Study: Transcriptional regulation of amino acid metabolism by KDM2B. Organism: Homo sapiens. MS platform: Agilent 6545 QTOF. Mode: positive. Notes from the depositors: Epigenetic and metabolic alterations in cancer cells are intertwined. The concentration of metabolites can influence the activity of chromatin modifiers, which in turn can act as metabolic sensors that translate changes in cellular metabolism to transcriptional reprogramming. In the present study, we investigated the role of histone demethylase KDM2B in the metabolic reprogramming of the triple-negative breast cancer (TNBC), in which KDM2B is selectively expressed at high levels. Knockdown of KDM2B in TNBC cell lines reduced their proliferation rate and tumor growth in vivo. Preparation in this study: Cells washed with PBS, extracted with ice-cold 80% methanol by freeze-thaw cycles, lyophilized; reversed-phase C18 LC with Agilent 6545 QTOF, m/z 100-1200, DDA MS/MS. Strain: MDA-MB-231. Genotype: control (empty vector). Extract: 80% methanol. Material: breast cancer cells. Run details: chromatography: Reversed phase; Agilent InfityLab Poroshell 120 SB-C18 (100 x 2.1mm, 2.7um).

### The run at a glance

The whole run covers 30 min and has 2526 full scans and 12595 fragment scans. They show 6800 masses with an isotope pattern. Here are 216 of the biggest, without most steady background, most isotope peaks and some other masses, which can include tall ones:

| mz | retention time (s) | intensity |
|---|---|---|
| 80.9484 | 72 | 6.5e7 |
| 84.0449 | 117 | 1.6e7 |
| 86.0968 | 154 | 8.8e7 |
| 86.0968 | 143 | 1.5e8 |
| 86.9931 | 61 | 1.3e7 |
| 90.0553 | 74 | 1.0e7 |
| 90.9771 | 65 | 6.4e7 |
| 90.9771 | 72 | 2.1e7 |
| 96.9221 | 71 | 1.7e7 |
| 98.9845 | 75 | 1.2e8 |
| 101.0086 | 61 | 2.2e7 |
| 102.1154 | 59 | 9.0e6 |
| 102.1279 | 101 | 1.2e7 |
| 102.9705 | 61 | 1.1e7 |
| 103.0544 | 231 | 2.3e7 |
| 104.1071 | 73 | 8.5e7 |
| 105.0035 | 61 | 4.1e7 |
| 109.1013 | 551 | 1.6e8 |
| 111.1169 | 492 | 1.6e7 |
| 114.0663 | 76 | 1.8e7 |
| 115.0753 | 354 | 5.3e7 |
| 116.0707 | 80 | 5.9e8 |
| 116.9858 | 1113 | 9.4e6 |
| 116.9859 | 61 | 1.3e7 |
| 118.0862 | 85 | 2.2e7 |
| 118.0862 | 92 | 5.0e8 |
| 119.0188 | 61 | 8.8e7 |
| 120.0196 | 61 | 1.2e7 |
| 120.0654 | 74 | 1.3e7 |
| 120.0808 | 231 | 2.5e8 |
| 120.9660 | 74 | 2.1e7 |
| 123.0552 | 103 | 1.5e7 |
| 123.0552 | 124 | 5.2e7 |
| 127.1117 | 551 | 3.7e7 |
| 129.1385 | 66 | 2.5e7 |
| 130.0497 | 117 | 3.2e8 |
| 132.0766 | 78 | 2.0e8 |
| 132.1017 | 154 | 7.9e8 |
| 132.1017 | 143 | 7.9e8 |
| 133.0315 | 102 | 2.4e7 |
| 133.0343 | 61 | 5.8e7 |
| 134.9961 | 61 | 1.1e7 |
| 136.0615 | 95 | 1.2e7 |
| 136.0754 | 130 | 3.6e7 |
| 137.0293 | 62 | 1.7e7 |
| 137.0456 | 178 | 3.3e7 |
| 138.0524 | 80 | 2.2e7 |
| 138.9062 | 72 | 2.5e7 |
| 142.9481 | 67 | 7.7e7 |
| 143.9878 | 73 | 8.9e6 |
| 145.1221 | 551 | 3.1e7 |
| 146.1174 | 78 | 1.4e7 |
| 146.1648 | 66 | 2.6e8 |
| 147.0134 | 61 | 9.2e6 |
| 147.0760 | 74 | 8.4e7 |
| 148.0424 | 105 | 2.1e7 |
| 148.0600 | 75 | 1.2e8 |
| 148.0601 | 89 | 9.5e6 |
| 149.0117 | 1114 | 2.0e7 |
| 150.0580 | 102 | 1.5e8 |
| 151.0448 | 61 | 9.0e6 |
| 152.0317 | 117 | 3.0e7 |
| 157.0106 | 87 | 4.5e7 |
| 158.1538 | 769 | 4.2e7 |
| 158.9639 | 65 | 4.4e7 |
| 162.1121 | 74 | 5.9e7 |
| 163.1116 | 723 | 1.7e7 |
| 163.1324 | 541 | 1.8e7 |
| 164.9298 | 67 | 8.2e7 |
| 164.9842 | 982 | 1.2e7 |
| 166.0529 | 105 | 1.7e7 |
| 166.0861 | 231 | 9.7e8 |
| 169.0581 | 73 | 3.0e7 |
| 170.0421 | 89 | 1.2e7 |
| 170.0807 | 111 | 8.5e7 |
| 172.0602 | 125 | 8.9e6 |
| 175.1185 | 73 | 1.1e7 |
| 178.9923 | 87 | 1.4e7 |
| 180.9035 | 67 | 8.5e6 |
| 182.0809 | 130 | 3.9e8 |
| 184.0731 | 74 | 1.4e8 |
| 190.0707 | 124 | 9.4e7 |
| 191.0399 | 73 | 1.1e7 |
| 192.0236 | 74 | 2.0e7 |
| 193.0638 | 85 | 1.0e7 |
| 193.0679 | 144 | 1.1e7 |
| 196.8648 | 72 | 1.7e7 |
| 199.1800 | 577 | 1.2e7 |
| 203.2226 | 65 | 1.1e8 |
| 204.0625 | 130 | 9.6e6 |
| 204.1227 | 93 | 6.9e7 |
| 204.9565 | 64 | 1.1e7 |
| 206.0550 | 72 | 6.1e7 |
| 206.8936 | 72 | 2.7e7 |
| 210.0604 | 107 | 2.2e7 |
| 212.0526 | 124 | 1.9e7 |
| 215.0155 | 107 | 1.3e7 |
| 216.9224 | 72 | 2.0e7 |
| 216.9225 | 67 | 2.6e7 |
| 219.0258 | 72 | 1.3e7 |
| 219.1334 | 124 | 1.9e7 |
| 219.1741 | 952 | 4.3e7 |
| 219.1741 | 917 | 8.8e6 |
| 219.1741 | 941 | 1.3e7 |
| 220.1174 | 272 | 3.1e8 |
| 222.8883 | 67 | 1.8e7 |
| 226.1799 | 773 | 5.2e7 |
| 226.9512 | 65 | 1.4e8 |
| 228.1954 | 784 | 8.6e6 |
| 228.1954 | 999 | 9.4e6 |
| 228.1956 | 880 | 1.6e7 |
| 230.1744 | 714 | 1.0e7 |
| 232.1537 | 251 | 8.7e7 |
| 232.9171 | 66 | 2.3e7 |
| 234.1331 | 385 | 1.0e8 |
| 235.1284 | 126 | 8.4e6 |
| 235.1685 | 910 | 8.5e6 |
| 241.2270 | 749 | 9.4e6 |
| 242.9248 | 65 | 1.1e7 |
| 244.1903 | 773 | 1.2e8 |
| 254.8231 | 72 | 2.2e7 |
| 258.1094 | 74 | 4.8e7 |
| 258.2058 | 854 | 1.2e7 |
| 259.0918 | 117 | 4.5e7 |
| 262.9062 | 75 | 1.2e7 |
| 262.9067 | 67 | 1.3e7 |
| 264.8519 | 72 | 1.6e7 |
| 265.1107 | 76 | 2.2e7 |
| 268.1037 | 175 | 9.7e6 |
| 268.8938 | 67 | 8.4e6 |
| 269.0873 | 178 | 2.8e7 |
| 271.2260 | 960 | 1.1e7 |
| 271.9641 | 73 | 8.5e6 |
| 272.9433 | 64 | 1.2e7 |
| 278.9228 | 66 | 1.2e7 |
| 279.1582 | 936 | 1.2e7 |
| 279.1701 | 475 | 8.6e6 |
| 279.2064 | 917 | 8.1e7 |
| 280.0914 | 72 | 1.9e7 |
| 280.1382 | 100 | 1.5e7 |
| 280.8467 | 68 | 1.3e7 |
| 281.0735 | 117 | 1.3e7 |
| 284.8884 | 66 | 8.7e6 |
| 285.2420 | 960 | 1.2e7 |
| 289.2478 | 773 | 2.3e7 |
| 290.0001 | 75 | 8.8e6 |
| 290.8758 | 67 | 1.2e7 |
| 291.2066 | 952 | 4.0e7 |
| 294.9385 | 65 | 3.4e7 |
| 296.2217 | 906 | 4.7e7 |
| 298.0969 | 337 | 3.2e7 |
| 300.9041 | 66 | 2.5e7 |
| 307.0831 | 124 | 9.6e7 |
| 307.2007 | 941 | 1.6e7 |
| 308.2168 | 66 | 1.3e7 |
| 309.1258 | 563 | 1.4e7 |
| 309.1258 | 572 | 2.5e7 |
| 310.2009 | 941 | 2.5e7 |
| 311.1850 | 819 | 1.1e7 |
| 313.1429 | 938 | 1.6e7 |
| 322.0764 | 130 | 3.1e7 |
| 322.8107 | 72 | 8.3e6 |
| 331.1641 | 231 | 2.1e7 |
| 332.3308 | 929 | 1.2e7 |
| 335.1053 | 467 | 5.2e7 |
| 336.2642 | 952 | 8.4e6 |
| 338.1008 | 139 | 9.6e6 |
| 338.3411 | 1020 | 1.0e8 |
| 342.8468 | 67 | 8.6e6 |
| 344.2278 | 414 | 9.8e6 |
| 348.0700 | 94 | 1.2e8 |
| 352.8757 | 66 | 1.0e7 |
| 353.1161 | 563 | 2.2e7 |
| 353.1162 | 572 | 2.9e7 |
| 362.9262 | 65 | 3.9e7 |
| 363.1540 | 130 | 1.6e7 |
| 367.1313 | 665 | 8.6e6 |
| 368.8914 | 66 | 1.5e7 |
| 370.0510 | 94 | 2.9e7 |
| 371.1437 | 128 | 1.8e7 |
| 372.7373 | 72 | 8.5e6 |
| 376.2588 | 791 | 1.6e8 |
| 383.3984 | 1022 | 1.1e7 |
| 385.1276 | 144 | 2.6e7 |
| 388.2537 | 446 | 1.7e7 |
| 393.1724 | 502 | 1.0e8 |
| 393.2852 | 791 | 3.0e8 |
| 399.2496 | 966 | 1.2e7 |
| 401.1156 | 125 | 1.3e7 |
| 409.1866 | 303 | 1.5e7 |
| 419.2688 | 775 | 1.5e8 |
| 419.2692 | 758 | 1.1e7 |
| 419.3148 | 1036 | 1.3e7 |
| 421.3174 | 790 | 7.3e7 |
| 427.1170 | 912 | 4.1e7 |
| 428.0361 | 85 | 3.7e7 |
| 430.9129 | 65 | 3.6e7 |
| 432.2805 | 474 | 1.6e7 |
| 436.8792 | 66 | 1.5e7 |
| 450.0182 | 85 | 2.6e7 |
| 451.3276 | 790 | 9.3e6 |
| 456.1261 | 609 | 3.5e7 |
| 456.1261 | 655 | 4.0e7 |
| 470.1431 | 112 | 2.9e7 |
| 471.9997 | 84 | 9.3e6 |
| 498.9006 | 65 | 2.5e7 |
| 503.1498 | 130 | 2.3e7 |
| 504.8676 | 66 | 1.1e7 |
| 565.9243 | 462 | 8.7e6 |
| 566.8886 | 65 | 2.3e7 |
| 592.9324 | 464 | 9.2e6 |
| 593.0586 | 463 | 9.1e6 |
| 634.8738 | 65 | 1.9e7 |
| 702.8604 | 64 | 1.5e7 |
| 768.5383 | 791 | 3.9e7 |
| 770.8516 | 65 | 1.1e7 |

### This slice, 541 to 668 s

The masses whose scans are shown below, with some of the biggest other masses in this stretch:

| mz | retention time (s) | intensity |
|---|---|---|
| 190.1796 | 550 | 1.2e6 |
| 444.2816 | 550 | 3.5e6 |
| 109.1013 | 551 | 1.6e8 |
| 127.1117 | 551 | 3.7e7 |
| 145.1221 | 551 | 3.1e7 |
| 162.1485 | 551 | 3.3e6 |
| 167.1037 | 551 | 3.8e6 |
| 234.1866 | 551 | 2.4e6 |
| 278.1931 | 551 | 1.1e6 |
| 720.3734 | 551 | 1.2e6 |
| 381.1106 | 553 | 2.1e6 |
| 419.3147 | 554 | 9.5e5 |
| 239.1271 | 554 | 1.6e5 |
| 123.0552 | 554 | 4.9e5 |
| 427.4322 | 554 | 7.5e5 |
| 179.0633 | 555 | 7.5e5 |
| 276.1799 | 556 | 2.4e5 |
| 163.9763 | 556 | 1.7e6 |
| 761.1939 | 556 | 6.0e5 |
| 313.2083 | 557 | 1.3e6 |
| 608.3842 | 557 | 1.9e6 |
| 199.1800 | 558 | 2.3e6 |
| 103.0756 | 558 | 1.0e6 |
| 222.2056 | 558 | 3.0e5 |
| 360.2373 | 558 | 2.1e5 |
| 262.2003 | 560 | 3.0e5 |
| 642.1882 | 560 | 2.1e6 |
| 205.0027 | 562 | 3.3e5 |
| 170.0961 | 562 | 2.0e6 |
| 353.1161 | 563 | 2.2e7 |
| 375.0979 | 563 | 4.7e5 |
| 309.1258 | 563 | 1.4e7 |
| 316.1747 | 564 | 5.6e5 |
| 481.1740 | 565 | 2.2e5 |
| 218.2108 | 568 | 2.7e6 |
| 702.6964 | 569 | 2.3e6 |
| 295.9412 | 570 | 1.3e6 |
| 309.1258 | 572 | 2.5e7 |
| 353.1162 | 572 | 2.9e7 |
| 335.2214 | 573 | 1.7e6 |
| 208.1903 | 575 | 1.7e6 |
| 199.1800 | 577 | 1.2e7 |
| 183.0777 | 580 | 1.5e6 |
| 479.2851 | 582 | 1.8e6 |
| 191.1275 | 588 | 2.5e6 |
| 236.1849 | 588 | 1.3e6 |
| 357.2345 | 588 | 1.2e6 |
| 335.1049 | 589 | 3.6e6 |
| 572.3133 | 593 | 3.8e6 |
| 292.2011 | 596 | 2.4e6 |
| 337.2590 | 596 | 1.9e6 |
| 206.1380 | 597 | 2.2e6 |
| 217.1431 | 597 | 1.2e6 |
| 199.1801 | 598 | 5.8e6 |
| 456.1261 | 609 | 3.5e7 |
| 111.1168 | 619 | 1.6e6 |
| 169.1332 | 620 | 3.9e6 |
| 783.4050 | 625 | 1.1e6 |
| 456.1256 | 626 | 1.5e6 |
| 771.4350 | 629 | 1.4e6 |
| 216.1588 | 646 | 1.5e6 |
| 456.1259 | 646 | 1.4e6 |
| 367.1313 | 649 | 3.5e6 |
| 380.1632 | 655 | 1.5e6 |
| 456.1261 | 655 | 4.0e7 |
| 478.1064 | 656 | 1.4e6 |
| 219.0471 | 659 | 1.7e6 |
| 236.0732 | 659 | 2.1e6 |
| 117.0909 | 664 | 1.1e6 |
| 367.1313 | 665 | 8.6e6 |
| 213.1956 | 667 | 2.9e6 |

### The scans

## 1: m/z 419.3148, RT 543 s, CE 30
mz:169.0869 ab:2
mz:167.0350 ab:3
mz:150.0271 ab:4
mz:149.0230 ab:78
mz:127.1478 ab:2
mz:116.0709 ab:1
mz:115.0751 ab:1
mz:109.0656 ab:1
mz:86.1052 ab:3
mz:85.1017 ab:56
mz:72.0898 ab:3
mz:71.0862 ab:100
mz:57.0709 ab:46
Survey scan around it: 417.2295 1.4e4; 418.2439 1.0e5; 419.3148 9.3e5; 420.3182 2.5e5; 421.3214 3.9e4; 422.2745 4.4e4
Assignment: Fragments with one fitting formula: 85.1017 C6H13+, 71.0862 C5H11+. No formula scored well. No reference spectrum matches.

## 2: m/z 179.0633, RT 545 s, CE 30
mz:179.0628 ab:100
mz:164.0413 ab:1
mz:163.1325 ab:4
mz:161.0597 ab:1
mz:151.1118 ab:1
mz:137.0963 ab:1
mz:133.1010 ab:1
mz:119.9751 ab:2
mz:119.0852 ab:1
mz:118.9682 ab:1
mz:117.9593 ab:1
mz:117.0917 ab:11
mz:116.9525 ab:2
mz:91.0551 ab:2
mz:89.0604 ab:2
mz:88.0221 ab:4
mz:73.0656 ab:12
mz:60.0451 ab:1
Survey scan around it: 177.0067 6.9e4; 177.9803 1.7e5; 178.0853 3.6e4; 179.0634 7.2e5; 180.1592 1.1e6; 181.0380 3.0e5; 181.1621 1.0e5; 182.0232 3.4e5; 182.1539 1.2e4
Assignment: Fragments with one fitting formula: 117.0917 C6H13O2+, 91.0551 C7H7+. No formula scored well. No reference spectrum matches.

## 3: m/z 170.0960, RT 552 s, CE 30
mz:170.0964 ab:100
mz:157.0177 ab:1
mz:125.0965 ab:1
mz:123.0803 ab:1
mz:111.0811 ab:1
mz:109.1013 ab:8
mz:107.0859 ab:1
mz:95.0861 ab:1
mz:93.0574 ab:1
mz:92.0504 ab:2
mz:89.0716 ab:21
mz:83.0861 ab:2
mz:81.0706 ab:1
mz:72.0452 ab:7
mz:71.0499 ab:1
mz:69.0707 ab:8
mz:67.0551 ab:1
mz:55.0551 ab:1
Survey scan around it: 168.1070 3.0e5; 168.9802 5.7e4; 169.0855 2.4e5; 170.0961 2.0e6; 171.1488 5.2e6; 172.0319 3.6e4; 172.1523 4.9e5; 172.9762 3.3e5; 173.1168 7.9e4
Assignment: Ion formula C12H12N+; adduct and structure open.

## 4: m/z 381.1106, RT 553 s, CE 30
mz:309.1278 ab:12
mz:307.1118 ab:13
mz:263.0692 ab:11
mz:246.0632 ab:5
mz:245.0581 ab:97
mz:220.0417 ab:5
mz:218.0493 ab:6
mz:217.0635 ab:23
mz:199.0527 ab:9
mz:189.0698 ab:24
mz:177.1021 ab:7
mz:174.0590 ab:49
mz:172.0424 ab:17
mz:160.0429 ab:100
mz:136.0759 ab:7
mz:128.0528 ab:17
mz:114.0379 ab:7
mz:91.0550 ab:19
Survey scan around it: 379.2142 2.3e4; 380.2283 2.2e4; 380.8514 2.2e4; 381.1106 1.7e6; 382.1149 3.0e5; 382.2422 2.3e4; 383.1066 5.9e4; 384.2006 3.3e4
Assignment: C17H21N2O6S+; most likely C17H20N2O6S as [M+H]+. No structure assigned. Confidence 0.84. Class: Carboxylic acids and derivatives.
Annotated peaks: 309.1278 C15H21N2O3S+ (C2O3 lost); 307.1118 C15H19N2O3S+ (C2H2O3 lost); 218.0493 C8H12NO4S+ (C9H9NO2 lost); 177.1021 C10H13N2O+; 174.0590 C7H12NO2S+; 172.0424 C7H10NO2S+; 160.0429 C6H10NO2S+; 136.0759 C8H10NO+; 128.0528 C6H10NS+; 114.0379 C5H8NS+; 91.0550 C7H7+
Chance of each structure for C17H20N2O6S [M+H]+: CC1(C)SC(C(NC(=O)Cc2ccccc2)C(=O)O)N(C=O)C1C(=O)O, p=43%; other, p=57%

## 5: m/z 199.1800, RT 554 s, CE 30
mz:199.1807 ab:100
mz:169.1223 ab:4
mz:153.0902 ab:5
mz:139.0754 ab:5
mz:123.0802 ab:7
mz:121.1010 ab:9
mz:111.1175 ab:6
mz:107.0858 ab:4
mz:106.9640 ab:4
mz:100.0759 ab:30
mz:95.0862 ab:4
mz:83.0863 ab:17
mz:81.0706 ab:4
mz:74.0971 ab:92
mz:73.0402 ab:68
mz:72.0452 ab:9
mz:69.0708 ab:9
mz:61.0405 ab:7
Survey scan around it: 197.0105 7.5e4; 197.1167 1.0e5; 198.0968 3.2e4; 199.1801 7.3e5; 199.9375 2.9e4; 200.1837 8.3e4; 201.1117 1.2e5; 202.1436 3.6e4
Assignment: C11H23N2O+; most likely C11H22N2O as [M+H]+. No structure assigned. Confidence 0.91.
Annotated peaks: 199.1807 C11H23N2O+ (precursor); 121.1010 C9H13+; 111.1175 C8H15+ (C3H8N2O lost); 107.0858 C8H11+; 100.0759 C5H10NO+ (C6H13N lost); 95.0862 C7H11+ (C4H12N2O lost); 83.0863 C6H11+ (C5H12N2O lost); 81.0706 C6H9+ (C5H14N2O lost); 74.0971 C4H12N+ (C7H11NO lost); 73.0402 C2H5N2O+ (C9H18 lost); 72.0452 C3H6NO+ (C8H17N lost); 69.0708 C5H9+ (C6H14N2O lost)
Chance of each structure for C11H22N2O [M+H]+: 3-cyclohexyl-1,1-diethylurea, CCN(CC)C(=O)NC1CCCCC1, p=10%; other, p=90%

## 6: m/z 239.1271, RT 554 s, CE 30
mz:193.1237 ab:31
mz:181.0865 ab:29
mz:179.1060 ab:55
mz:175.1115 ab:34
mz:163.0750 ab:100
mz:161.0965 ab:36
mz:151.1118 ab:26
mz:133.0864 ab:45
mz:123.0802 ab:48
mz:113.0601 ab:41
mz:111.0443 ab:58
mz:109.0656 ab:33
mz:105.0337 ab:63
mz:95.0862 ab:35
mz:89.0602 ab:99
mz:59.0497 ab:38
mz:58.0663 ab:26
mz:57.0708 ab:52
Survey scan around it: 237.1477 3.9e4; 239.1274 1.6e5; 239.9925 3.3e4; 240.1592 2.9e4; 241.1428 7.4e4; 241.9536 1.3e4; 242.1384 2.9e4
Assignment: C13H19O4+; most likely C13H18O4 as [M+H]+. No structure assigned. Confidence 0.98.
Annotated peaks: 193.1237 C12H17O2+ (CH2O2 lost); 181.0865 C10H13O3+ (C3H6O lost); 175.1115 C12H15O+ (CH2O2 + H2O lost); 163.0750 C10H11O2+ (C3H8O2 lost); 161.0965 C11H13O+ (C2H6O3 lost); 151.1118 C10H15O+ (C3H4O3 lost); 133.0864 C6H13O3+ (C7H6O lost); 123.0802 C8H11O+ (C5H8O3 lost); 113.0601 C6H9O2+ (C7H10O2 lost); 111.0443 C6H7O2+ (C7H12O2 lost); 109.0656 C7H9O+ (C6H10O3 lost); 105.0337 C7H5O+ (C6H14O3 lost); 95.0862 C7H11+ (C6H8O4 lost); 89.0602 C4H9O2+ (C9H10O2 lost); 59.0497 C3H7O+ (C10H12O3 lost); 57.0708 C4H9+ (C9H10O4 lost)

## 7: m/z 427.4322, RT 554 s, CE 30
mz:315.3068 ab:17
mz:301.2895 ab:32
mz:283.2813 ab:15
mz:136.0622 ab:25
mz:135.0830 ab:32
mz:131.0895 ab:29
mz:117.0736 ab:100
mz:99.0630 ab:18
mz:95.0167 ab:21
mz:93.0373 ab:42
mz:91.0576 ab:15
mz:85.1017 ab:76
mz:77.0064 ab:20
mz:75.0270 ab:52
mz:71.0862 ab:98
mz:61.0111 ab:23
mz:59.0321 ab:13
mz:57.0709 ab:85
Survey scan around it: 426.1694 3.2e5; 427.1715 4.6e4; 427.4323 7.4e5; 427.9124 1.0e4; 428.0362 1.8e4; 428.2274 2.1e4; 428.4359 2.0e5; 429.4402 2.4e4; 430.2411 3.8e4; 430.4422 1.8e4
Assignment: Fragments with one fitting formula: 136.0622 C5H6N5+, 85.1017 C6H13+, 71.0862 C5H11+. Possible markers: 136.0622 (protonated adenine). No formula scored well. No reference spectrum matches.

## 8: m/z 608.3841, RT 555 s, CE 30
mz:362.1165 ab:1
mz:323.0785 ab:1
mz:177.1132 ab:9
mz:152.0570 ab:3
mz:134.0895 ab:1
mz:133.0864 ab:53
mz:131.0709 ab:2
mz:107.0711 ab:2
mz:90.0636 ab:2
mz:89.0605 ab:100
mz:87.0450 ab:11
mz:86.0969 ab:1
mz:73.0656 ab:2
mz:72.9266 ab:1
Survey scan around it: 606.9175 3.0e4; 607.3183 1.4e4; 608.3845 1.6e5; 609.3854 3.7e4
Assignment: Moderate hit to HO-PEG13-OH, OCCOCCOCCOCCOCCOCCOCCOCCOCCOCCOCCOCCOCCO; C26H54O14 as [M+NH4]+. The formula is firmer than the structure.
Annotated peaks: 177.1132 C8H17O4+; 133.0864 C6H13O3+; 89.0605 C4H9O2+; 87.0450 C4H7O2+; 73.0656 C4H9O+

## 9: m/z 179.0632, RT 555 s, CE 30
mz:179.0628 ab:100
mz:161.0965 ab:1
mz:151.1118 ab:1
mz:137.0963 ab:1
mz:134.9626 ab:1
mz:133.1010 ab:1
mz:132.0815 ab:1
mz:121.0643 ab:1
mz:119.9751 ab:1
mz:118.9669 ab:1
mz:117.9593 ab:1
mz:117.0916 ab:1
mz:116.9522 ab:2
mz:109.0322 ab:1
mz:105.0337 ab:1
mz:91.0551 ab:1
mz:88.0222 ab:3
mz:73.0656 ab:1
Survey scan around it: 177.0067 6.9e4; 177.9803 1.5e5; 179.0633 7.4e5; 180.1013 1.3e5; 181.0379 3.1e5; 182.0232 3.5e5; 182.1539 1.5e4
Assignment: Reads as inorganic or metal-containing ion. This scan alone may not settle the call. Confidence 0.78.

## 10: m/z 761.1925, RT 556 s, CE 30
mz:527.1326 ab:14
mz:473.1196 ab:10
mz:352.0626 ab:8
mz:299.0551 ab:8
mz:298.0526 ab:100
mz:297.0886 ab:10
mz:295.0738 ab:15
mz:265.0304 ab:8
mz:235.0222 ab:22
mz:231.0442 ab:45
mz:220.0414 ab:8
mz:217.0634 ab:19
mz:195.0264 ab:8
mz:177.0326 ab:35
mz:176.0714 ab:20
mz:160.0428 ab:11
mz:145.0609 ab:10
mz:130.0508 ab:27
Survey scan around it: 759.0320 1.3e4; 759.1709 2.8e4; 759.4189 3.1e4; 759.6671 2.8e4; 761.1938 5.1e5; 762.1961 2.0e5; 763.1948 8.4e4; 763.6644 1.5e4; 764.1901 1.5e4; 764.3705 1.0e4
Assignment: Fragments with one fitting formula: 145.0609 C5H9N2O3+, 130.0508 C5H8NO3+. No formula scored well. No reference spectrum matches.

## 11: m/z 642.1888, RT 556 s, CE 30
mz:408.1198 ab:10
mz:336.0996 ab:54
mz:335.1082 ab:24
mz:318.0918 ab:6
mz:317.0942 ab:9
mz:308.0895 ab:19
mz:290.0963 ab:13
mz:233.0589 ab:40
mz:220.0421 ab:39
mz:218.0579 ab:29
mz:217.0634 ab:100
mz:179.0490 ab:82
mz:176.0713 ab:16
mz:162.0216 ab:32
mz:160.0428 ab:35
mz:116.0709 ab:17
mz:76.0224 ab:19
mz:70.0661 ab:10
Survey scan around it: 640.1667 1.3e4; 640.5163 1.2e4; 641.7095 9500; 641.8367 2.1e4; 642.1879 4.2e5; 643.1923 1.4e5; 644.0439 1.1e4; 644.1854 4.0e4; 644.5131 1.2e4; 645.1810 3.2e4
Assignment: C26H36N5O10S2+; most likely C26H35N5O10S2 as [M+H]+. No structure assigned. Confidence 0.77. Class: Carboxylic acids and derivatives.
Annotated peaks: 408.1198 C13H22N5O8S+; 317.0942 C7H17N4O10+; 218.0579 C12H10O4+•; 176.0713 C10H10NO2+; 160.0428 C6H10NO2S+; 116.0709 C5H10NO2+; 76.0224 C2H6NS+; 70.0661 C4H8N+

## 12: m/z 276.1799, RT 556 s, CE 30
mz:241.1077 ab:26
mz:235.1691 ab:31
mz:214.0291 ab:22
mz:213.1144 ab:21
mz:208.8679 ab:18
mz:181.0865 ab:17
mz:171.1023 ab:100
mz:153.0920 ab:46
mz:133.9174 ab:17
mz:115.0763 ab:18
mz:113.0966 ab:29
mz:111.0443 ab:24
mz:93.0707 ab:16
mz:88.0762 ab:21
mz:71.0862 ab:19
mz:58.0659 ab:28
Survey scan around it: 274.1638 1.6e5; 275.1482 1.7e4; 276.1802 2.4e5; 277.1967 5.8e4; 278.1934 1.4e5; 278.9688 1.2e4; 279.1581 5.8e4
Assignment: Tentative composition C13H26NO5+. Confidence 0.59.
Annotated peaks: 181.0865 C10H13O3+; 171.1023 C9H15O3+ (C4H11NO2 lost); 115.0763 C6H11O2+ (C7H15NO3 lost); 113.0966 C7H13O+ (C6H13NO4 lost); 111.0443 C6H7O2+; 93.0707 C7H9+; 88.0762 C4H10NO+ (C9H16O4 lost); 71.0862 C5H11+; 58.0659 C3H8N+

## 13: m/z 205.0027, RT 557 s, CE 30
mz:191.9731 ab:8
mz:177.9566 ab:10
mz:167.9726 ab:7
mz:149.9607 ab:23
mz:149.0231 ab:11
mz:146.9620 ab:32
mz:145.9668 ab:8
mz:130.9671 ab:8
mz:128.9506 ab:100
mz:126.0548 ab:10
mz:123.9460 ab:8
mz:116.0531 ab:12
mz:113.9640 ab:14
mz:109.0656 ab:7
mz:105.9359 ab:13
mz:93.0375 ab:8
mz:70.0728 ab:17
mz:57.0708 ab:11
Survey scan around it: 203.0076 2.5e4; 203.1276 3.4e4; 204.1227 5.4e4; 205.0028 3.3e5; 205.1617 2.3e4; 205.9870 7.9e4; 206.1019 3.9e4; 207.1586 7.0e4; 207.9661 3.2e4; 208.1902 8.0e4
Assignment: Reads as inorganic or metal-containing ion. Confidence 0.80.

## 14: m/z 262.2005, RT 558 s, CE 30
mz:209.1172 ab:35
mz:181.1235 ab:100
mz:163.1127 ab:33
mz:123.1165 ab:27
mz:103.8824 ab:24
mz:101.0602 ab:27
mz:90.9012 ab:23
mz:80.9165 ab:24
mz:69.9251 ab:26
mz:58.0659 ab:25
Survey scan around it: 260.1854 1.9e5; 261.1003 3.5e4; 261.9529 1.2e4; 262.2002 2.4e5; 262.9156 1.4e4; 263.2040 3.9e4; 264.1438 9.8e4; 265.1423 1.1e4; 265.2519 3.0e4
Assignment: Tentative composition C13H28NO4+. Confidence 0.51.
Annotated peaks: 181.1235 C11H17O2+; 163.1127 C11H15O+; 123.1165 C9H15+; 101.0602 C5H9O2+ (C8H19NO2 lost); 58.0659 C3H8N+
Chance of each structure for C13H24O4 [M+NH4]+: CCOC(=O)C(C)C(O)C1CCOC(C)(C)C1, p=20%; other, p=80%

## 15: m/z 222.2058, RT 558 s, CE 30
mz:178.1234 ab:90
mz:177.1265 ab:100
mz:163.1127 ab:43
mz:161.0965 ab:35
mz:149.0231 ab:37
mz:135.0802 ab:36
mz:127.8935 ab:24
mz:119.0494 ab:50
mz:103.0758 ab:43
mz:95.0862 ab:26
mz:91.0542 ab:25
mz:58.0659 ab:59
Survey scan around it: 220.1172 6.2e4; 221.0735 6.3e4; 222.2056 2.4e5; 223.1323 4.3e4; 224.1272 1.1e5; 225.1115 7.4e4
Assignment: No formula scored well. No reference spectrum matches.

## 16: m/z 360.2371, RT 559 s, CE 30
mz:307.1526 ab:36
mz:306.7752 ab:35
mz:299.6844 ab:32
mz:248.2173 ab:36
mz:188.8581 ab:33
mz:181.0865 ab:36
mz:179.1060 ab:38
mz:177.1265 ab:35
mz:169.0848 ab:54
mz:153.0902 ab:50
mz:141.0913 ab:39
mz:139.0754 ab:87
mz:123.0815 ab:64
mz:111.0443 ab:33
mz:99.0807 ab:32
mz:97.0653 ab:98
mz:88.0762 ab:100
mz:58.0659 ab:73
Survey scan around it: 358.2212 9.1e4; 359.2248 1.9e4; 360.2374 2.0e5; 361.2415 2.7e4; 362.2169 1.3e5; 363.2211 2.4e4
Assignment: Tentative composition C18H34NO6+. Confidence 0.50.
Annotated peaks: 181.0865 C10H13O3+; 141.0913 C8H13O2+; 139.0754 C8H11O2+; 123.0815 C8H11O+; 111.0443 C6H7O2+; 99.0807 C6H11O+; 97.0653 C6H9O+; 88.0762 C4H10NO+; 58.0659 C3H8N+

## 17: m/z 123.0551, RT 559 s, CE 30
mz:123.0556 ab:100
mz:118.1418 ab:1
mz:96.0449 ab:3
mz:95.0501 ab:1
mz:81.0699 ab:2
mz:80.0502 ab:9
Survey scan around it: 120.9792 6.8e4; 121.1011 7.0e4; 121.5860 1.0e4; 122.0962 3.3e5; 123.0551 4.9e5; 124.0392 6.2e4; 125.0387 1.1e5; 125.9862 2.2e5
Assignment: [M+H]+ of C6H6N2O; a weak lead is Isonicotinamide, NC(=O)c1ccncc1 or something close to it. Confidence 0.52. Class: Pyridines and derivatives.
Annotated peaks: 123.0556 C6H7N2O+ (precursor); 96.0449 C5H6NO+ (HCN lost); 80.0502 C5H6N+ (HNCO lost)

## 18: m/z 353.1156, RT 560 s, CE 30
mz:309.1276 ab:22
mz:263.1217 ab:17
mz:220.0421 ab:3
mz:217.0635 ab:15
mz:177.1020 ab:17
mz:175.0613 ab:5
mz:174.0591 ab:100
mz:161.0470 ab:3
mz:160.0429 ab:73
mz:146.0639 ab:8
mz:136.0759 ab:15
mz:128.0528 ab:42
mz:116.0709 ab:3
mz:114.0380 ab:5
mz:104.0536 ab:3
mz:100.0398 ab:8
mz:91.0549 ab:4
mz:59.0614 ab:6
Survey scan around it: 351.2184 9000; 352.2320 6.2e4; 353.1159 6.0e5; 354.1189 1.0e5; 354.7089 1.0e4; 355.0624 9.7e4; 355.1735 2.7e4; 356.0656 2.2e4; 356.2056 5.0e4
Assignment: [M+H]+ of C16H20N2O5S; best candidate, uncertain: Benzylpenicilloic acid, CC1(C)SC(C(NC(=O)Cc2ccccc2)C(=O)O)NC1C(=O)O. Confidence 0.69. Class: Carboxylic acids and derivatives.
Annotated peaks: 309.1276 C15H21N2O3S+ (CO2 lost); 263.1217 C14H19N2OS+ (C2H2O4 lost); 177.1020 C10H13N2O+ (C6H8O4S lost); 174.0591 C7H12NO2S+ (C9H9NO3 lost); 160.0429 C6H10NO2S+ (C10H11NO3 lost); 146.0639 C6H12NOS+; 136.0759 C8H10NO+; 128.0528 C6H10NS+; 114.0380 C5H8NS+; 100.0398 C4H6NO2+; 91.0549 C7H7+; 59.0614 C2H7N2+
Chance of each structure for C16H20N2O5S [M+H]+: Benzylpenicilloic acid, CC1(C)SC(C(NC(=O)Cc2ccccc2)C(=O)O)NC1C(=O)O, p=69%; CC1(C)C(C(=O)O)N2C(=O)C(NC(=O)Cc3ccccc3)C2[SH]1O, p=7%; other, p=24%

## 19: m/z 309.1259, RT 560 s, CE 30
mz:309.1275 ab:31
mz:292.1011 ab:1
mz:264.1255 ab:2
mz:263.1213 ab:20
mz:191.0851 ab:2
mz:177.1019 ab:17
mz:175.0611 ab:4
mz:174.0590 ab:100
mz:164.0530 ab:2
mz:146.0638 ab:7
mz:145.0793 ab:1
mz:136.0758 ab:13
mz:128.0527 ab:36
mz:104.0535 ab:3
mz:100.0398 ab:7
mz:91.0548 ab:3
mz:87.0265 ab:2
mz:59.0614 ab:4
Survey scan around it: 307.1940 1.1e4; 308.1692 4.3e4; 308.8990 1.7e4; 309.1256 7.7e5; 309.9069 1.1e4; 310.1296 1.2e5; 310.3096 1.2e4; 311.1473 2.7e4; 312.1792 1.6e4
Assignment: Ion formula C15H21N2O3S+; adduct and structure open. Confidence 1.00. Class: Carboxylic acids and derivatives.
Annotated peaks: 309.1275 C15H21N2O3S+ (precursor); 263.1213 C14H19N2OS+ (CH2O2 lost); 177.1019 C10H13N2O+ (C5H8O2S lost); 174.0590 C7H12NO2S+ (C8H9NO lost); 146.0638 C6H12NOS+ (C9H9NO2 lost); 136.0758 C8H10NO+ (C7H11NO2S lost); 128.0527 C6H10NS+ (C9H11NO3 lost); 100.0398 C4H6NO2+; 59.0614 C2H7N2+

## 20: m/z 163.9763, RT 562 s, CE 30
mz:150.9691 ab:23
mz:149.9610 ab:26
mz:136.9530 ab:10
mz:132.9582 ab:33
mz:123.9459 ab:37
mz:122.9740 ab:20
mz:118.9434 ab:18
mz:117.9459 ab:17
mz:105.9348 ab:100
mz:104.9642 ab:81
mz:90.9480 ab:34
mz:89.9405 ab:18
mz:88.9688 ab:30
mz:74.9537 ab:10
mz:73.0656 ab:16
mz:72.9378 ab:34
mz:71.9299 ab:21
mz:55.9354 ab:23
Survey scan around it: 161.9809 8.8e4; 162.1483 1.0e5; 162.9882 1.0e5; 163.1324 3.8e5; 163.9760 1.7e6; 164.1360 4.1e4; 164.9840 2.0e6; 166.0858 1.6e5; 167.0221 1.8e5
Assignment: Reads as inorganic or metal-containing ion. Confidence 0.80.

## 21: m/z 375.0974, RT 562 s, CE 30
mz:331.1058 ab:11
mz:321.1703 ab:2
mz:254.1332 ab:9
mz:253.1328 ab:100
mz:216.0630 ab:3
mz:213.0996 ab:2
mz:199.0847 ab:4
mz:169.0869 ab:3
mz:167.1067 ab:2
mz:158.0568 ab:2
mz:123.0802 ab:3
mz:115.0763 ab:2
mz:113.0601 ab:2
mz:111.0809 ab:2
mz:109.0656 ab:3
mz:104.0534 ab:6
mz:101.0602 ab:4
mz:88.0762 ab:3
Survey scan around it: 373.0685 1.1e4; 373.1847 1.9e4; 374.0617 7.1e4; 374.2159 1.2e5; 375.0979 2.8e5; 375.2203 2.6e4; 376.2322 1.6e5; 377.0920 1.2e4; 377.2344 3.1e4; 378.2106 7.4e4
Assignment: Appears at about the same time as scan 18, and the two masses fit one molecule, C16H20N2O5S, as [M+H]+ there and [M+Na]+ here. So this ion is probably C16H20N2NaO5S+.
Annotated peaks: 253.1328 C14H18N2NaO+ (C2H2O4S lost); 104.0534 C4H10NS+
Chance of each structure for C16H20N2O5S [M+Na]+: Benzylpenicilloic acid, CC1(C)SC(C(NC(=O)Cc2ccccc2)C(=O)O)NC1C(=O)O, p=43%; CC(C)(S)C(NC=C(NC(=O)Cc1ccccc1)C(=O)O)C(=O)O, p=8%; CC1(C)C(C(=O)O)N2C(=O)C(NC(=O)Cc3ccccc3)C2[SH]1O, p=4%; other, p=45%

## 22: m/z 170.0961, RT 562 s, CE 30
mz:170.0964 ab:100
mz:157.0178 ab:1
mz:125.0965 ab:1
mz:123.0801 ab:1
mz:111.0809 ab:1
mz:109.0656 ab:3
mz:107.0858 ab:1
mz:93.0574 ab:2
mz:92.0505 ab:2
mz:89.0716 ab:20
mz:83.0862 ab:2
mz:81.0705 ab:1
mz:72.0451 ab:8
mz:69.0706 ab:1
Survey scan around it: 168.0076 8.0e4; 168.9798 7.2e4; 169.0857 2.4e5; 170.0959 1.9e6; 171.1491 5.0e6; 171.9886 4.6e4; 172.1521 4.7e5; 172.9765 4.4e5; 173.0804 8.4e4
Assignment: Ion formula C12H12N+; adduct and structure open.

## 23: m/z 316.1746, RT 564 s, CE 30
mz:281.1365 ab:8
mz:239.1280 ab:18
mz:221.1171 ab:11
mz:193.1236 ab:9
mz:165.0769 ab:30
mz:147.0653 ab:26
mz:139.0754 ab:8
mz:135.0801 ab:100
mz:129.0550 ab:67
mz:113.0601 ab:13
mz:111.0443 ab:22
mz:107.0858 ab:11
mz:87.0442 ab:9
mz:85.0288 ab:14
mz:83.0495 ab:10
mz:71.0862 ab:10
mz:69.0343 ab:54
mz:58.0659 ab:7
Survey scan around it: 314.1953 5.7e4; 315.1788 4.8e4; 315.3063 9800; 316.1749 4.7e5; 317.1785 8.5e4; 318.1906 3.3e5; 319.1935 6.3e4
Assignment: C15H26NO6+; most likely C15H22O6 as [M+NH4]+. No structure assigned. Confidence 0.94.
Annotated peaks: 239.1280 C13H19O4+ (C2H7NO2 lost); 221.1171 C13H17O3+; 193.1236 C12H17O2+ (C3H9NO4 lost); 165.0769 C6H13O5+ (C9H13NO lost); 147.0653 C6H11O4+ (C9H15NO2 lost); 139.0754 C8H11O2+ (C7H15NO4 lost); 135.0801 C9H11O+ (C6H15NO5 lost); 129.0550 C6H9O3+ (C9H17NO3 lost); 113.0601 C6H9O2+; 111.0443 C6H7O2+; 107.0858 C8H11+; 87.0442 C4H7O2+; 85.0288 C4H5O2+; 83.0495 C5H7O+; 71.0862 C5H11+; 69.0343 C4H5O+

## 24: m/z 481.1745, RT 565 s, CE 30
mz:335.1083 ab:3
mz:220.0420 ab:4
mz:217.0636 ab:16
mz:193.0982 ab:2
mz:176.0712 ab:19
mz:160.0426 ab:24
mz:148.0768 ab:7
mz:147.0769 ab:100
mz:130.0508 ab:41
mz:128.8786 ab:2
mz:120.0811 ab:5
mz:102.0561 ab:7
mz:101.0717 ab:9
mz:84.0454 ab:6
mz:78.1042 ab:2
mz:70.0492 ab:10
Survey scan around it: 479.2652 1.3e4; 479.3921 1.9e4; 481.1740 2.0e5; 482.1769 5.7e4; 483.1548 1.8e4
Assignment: C21H29N4O7S+; most likely C21H28N4O7S as [M+H]+. No structure assigned. Confidence 0.95. Class: Carboxylic acids and derivatives.
Annotated peaks: 176.0712 C10H10NO2+; 160.0426 C6H10NO2S+; 148.0768 C9H10NO+; 147.0769 C5H11N2O3+; 130.0508 C5H8NO3+; 120.0811 C8H10N+; 102.0561 C4H8NO2+; 101.0717 C4H9N2O+; 84.0454 C4H6NO+
Chance of each structure for C21H28N4O7S [M+H]+: CC1(C)SC(C(NC(=O)Cc2ccccc2)C(=O)NC(CCC(N)=O)C(=O)O)NC1C(=O)O (in silico), p=19%; other, p=81%

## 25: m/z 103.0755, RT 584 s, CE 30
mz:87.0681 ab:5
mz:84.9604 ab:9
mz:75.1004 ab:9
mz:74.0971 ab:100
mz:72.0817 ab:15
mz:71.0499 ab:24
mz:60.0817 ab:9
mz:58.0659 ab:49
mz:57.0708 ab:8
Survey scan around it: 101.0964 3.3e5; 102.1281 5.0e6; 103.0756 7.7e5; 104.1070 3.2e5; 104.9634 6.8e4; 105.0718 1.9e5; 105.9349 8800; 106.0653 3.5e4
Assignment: Tentative composition C5H11O2+.

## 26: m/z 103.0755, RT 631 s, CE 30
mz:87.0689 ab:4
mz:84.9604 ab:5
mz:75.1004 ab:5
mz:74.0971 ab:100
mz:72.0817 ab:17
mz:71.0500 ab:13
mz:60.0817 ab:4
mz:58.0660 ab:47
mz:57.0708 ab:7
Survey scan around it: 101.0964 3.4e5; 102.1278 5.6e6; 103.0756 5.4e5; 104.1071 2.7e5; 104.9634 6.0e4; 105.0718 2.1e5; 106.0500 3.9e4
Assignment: Tentative composition C5H11O2+.

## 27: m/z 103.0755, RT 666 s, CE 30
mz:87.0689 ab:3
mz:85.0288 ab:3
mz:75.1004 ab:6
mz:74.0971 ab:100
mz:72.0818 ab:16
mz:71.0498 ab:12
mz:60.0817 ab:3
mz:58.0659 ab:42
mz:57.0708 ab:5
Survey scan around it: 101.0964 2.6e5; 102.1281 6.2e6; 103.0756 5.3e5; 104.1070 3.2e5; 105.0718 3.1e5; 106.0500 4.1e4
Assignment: Tentative composition C5H11O2+.

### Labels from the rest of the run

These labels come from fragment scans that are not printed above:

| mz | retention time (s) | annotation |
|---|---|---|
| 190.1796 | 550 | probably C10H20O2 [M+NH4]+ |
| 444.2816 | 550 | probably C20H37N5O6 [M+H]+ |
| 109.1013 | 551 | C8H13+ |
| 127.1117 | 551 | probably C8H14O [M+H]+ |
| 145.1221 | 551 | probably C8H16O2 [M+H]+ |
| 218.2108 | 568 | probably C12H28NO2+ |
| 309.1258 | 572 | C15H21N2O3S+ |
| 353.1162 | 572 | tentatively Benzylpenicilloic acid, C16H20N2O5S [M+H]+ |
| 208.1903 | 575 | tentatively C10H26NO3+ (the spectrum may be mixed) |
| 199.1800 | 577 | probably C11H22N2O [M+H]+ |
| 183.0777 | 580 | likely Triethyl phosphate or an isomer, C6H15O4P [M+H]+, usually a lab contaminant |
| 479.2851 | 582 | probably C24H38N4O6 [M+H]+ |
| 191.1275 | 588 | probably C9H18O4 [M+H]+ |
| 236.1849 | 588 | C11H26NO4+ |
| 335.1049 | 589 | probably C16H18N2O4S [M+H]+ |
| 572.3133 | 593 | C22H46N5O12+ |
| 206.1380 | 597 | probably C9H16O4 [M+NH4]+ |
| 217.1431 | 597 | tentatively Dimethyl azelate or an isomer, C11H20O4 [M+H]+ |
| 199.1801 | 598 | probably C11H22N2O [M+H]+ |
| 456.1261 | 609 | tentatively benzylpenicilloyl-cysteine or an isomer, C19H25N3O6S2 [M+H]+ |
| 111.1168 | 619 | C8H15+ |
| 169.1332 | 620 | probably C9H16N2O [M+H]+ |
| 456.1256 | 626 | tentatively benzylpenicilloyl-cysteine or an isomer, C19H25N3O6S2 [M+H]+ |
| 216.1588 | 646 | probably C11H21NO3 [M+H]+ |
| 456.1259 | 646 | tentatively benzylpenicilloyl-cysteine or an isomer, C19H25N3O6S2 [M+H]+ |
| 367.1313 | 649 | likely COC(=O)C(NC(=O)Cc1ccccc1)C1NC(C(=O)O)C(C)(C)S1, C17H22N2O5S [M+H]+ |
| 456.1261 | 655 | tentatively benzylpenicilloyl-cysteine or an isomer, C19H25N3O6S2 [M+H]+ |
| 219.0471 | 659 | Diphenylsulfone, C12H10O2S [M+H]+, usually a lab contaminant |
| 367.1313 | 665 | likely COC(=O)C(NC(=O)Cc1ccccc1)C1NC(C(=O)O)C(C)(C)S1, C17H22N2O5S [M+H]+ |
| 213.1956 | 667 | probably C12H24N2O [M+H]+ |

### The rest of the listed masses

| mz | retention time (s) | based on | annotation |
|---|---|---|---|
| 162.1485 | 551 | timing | probably [M+NH4]+ of the molecule that gives 145.1221 (C8H16O2) |
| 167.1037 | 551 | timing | probably [M+Na]+ of the molecule that gives 145.1221 (C8H16O2) |
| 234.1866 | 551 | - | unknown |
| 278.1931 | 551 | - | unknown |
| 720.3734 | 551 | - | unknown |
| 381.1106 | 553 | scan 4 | probably C17H20N2O6S [M+H]+ |
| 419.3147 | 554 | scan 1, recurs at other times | unknown (perhaps background, or a peak's tail) |
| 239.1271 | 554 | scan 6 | probably C13H18O4 [M+H]+ |
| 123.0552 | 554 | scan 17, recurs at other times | tentatively Isonicotinamide or an isomer, C6H6N2O [M+H]+ (perhaps background, or a peak's tail) |
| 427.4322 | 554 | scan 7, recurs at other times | unknown (perhaps background, or a peak's tail) |
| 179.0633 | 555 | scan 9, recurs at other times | probably an inorganic or metal-containing ion (perhaps background, or a peak's tail) |
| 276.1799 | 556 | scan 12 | tentatively C13H26NO5+ |
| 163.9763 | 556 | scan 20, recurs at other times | probably an inorganic or metal-containing ion (perhaps background, or a peak's tail) |
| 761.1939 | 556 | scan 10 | unknown |
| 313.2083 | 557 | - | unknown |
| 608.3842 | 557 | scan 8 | tentatively HO-PEG13-OH or an isomer, C26H54O14 [M+NH4]+, usually a lab contaminant |
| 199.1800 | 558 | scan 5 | probably C11H22N2O [M+H]+ |
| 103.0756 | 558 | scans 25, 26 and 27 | tentatively C5H11O2+ |
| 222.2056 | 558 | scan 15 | unknown |
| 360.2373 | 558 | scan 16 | tentatively C18H34NO6+ |
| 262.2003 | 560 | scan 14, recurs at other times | tentatively C13H28NO4+ (perhaps background, or a peak's tail) |
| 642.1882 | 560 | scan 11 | probably C26H35N5O10S2 [M+H]+ |
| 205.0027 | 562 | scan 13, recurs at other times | probably an inorganic or metal-containing ion (perhaps background, or a peak's tail) |
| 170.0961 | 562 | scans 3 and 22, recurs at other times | probably C12H12N+ (perhaps background, or a peak's tail) |
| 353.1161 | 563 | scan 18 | tentatively Benzylpenicilloic acid, C16H20N2O5S [M+H]+ |
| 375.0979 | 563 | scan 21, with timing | probably [M+Na]+ of the molecule that gives 353.1161 (tentatively Benzylpenicilloic acid) |
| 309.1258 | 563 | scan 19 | C15H21N2O3S+ |
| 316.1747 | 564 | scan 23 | probably C15H22O6 [M+NH4]+ |
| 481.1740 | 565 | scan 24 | probably C21H28N4O7S [M+H]+ |
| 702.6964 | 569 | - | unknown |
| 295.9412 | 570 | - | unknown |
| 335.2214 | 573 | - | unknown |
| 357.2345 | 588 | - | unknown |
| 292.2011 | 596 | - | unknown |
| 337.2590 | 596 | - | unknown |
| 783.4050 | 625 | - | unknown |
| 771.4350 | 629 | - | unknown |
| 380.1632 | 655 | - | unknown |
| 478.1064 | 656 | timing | probably [M+Na]+ of the molecule that gives 456.1261 (tentatively benzylpenicilloyl-cysteine or an isomer) |
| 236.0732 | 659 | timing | probably [M+NH4]+ of the molecule that gives 219.0471 (Diphenylsulfone), usually a lab contaminant |
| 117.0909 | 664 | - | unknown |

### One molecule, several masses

- At 551 s, 3 masses probably come from one molecule, C8H16O2: 145.1221 [M+H]+, 167.1037 [M+Na]+ and 162.1485 [M+NH4]+.
- At 563 s, 2 masses probably come from one molecule, tentatively Benzylpenicilloic acid (C16H20N2O5S): 353.1161 [M+H]+ and 375.0979 [M+Na]+.
- At 655 s, 2 masses probably come from one molecule, tentatively benzylpenicilloyl-cysteine or an isomer (C19H25N3O6S2): 456.1261 [M+H]+ and 478.1064 [M+Na]+.
- At 659 s, 2 masses probably come from one molecule, Diphenylsulfone (C12H10O2S), usually a lab contaminant: 219.0471 [M+H]+ and 236.0732 [M+NH4]+.